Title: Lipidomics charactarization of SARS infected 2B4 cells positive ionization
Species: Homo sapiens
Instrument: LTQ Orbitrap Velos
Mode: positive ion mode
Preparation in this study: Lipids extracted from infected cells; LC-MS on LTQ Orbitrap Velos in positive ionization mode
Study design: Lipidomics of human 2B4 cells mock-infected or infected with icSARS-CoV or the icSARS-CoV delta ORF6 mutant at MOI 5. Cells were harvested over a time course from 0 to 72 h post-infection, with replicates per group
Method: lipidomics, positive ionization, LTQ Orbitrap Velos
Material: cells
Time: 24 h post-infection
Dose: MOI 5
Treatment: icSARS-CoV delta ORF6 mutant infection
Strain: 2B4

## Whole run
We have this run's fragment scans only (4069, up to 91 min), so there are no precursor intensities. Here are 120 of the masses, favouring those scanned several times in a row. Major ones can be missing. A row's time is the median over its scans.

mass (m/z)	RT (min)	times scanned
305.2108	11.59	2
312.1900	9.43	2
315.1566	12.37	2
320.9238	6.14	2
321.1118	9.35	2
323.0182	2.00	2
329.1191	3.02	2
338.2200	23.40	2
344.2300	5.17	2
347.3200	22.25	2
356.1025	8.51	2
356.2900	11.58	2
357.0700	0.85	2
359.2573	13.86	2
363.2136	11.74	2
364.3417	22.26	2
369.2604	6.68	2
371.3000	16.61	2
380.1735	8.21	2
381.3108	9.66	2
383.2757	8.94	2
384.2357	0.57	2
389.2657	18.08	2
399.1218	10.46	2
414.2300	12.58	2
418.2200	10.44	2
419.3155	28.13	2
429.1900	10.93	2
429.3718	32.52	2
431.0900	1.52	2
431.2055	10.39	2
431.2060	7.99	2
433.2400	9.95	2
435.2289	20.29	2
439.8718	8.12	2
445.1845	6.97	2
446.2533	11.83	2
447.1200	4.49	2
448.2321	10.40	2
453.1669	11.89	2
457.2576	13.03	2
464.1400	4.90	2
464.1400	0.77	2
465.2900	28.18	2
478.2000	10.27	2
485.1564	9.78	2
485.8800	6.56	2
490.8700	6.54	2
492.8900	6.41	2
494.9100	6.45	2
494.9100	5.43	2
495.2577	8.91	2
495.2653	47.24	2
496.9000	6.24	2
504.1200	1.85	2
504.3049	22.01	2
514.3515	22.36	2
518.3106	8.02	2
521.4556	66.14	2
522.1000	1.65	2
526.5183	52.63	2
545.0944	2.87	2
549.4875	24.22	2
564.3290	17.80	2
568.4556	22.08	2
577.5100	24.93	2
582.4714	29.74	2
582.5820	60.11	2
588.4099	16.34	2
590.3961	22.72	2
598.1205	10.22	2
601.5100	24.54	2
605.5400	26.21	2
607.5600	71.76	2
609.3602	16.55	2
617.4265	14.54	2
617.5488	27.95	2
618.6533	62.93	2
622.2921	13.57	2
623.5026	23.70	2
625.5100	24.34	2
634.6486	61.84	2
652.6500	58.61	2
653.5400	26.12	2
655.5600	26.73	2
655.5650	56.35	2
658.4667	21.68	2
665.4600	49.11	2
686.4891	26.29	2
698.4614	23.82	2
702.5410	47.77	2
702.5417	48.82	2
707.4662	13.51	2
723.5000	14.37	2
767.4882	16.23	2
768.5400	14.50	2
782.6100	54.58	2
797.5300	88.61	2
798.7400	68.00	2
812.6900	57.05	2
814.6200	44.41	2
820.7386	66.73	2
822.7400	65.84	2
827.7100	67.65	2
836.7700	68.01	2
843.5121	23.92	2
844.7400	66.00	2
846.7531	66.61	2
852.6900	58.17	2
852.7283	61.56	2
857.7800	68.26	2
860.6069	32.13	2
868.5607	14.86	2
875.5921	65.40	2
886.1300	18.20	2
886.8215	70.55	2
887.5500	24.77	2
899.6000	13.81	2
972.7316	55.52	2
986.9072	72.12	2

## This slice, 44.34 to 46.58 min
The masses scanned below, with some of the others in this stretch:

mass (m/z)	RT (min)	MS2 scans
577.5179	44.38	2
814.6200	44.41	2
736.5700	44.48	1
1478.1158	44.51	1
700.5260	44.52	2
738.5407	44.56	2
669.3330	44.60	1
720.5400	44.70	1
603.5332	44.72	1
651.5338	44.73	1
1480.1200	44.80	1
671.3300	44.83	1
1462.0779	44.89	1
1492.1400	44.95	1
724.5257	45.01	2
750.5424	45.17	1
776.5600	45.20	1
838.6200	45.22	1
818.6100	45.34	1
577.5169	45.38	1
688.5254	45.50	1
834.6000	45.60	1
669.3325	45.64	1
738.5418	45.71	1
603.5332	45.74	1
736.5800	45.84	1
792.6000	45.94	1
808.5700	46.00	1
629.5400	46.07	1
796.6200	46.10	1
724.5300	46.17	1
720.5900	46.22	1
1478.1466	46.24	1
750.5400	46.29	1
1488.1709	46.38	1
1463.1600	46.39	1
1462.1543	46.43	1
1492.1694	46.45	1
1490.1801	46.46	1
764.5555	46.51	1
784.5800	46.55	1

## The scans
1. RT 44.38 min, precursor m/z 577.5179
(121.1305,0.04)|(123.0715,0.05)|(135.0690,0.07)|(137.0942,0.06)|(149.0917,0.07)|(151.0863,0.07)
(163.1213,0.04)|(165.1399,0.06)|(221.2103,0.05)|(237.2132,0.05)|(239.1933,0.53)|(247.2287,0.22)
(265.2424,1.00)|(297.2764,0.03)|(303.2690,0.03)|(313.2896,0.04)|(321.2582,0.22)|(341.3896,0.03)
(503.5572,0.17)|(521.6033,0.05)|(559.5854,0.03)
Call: Composition C37H69O4+; not identified further. This scan alone may not settle the call. Some main peaks are unassigned, so the spectrum may be mixed.

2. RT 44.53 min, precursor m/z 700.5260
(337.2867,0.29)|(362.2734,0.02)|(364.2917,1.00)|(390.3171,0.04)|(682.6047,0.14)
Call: Tentative composition C39H75NO7P+. This scan alone may not settle the call.

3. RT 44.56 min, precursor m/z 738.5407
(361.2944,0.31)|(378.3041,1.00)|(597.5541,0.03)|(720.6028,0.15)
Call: Composition C42H77NO7P+; not identified further. Class: Glycerophospholipids. This scan alone may not settle the call.

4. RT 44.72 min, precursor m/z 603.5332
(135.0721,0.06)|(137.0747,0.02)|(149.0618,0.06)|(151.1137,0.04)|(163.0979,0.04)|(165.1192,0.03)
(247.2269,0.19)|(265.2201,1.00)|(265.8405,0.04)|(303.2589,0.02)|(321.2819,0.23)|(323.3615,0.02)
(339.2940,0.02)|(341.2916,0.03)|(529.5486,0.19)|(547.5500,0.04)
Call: Tentative composition C39H71O4+. This scan alone may not settle the call. Some main peaks are unassigned, so the spectrum may be mixed.

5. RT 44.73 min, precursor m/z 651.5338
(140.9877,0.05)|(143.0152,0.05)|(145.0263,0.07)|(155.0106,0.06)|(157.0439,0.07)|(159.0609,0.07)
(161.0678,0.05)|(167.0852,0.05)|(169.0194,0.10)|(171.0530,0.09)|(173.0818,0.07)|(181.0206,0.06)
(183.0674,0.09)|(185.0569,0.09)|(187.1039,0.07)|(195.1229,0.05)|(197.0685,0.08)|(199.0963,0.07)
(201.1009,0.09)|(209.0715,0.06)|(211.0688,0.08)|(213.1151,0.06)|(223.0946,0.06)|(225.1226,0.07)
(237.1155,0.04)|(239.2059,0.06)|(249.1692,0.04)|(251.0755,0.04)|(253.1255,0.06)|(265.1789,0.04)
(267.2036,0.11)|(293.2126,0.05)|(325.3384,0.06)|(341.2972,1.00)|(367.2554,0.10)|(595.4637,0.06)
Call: Composition C43H71O4+; not identified further. This scan alone may not settle the call. Some main peaks are unassigned, so the spectrum may be mixed.

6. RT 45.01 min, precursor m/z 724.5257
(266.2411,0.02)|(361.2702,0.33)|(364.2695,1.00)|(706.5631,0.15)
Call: Composition C41H75NO7P+; not identified further. This scan alone may not settle the call.

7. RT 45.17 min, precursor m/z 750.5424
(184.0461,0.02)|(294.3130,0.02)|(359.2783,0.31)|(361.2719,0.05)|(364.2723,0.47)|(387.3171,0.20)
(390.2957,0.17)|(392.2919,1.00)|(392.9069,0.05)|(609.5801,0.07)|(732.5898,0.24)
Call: Tentative composition C43H77NO7P+. This scan alone may not settle the call.
Annotated peaks: 392.2919 = C20H43NO4P+

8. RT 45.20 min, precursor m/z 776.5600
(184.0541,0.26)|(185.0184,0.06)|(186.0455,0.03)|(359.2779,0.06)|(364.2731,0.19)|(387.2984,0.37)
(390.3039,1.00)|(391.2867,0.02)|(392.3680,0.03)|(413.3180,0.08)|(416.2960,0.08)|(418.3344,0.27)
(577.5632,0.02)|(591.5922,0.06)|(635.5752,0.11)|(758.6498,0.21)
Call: Tentative composition C45H79NO7P+. This scan alone may not settle the call.
Annotated peaks: 413.3180 = C24H46O3P+; 416.2960 = C29H38NO+; 635.5752 = C44H75O2+ loss of CH4NO5P

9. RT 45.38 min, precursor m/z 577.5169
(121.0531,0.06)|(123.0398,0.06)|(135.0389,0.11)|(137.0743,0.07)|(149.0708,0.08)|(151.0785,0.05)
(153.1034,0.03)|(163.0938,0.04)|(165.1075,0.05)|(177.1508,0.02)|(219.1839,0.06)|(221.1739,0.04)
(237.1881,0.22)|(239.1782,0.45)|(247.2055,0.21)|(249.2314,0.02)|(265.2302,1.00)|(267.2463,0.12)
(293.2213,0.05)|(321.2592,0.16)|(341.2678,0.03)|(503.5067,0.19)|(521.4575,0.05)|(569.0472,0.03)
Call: Tentative composition C37H69O4+. This scan alone may not settle the call.

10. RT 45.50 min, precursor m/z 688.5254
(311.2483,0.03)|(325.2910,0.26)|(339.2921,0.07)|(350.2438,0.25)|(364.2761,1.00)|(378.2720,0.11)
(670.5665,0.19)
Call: Likely formula C38H74NO7P ([M+H]+, ion C38H75NO7P+). This scan alone may not settle the call.
Annotated peaks: 350.2438 = C17H37NO4P+

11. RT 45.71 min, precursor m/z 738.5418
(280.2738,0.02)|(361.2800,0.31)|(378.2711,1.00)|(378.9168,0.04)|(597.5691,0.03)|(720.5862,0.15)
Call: Tentative composition C42H77NO7P+. This scan alone may not settle the call.

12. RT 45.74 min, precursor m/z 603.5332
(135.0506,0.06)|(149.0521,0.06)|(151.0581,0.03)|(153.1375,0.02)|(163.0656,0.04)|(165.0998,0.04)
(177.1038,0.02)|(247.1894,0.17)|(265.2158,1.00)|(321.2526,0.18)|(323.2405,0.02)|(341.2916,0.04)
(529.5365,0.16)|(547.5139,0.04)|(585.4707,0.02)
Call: Tentative composition C39H71O4+.
Annotated peaks: 247.1894 = C13H27O4+; 265.2158 = C17H29O2+

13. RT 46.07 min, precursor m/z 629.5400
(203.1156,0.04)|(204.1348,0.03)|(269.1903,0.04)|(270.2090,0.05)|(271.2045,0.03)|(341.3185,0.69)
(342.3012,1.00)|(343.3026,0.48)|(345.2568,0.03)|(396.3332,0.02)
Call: Tentative composition C41H71O4+. What was isolated is the M+2 isotope of that ion.

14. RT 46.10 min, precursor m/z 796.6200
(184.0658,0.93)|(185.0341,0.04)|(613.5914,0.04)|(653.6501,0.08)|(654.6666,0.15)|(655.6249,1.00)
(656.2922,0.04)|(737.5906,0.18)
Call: Tentative composition C46H87NO7P+.

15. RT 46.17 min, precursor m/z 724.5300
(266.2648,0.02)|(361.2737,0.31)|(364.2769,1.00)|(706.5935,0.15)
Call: Tentative composition C41H75NO7P+. Class: Glycerophospholipids.
Annotated peaks: 361.2737 = C23H37O3+

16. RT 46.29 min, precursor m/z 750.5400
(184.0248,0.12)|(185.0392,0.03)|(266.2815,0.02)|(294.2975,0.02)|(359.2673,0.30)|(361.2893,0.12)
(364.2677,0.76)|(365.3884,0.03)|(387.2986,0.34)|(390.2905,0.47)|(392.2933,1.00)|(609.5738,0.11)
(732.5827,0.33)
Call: Tentative composition C43H77NO7P+.

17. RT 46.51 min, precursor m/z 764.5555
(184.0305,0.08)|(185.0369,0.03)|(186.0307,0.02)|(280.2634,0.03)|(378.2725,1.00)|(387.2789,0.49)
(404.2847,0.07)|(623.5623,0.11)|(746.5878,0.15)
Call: Tentative composition C44H79NO7P+. This scan alone may not settle the call. Some main peaks are unassigned, so the spectrum may be mixed.

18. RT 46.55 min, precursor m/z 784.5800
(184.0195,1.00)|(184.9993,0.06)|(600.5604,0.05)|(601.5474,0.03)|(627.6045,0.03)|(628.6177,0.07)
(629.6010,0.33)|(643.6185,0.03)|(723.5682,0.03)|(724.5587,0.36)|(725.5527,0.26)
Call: Tentative composition C42H84NNaO8P+. Another ion of the same compound would help confirm this.

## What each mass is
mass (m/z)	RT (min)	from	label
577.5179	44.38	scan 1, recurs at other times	probably C37H69O4+ (the spectrum may be mixed) (perhaps background, or a peak's tail)
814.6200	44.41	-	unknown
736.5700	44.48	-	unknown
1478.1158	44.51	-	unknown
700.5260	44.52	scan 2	tentatively C39H75NO7P+
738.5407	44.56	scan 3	probably C42H77NO7P+
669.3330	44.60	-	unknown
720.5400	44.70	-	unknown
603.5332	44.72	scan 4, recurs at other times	tentatively C39H71O4+ (the spectrum may be mixed) (perhaps background, or a peak's tail)
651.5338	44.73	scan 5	probably C43H71O4+ (the spectrum may be mixed)
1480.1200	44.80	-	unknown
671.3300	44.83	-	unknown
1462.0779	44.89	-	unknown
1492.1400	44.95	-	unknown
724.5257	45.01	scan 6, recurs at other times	probably C41H75NO7P+ (perhaps background, or a peak's tail)
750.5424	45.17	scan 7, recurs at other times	tentatively C43H77NO7P+ (perhaps background, or a peak's tail)
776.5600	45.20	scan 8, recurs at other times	tentatively C45H79NO7P+ (perhaps background, or a peak's tail)
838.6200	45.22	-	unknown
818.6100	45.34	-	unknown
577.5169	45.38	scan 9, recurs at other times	tentatively C37H69O4+ (perhaps background, or a peak's tail)
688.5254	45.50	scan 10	probably C38H74NO7P [M+H]+
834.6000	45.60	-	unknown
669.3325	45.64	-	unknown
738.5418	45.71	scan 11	tentatively C42H77NO7P+
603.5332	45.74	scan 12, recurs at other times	tentatively C39H71O4+ (perhaps background, or a peak's tail)
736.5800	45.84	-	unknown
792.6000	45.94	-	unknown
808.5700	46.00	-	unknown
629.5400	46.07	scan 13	perhaps an isotope peak of C41H71O4+
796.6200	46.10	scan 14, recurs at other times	tentatively C46H87NO7P+ (perhaps background, or a peak's tail)
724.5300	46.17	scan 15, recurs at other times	tentatively C41H75NO7P+ (perhaps background, or a peak's tail)
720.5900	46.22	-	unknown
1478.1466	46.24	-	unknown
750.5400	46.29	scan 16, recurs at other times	tentatively C43H77NO7P+ (perhaps background, or a peak's tail)
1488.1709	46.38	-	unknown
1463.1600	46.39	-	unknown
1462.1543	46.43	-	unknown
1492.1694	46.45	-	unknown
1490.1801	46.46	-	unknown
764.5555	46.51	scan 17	tentatively C44H79NO7P+ (the spectrum may be mixed)
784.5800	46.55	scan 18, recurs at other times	tentatively C42H84NNaO8P+ (perhaps background, or a peak's tail)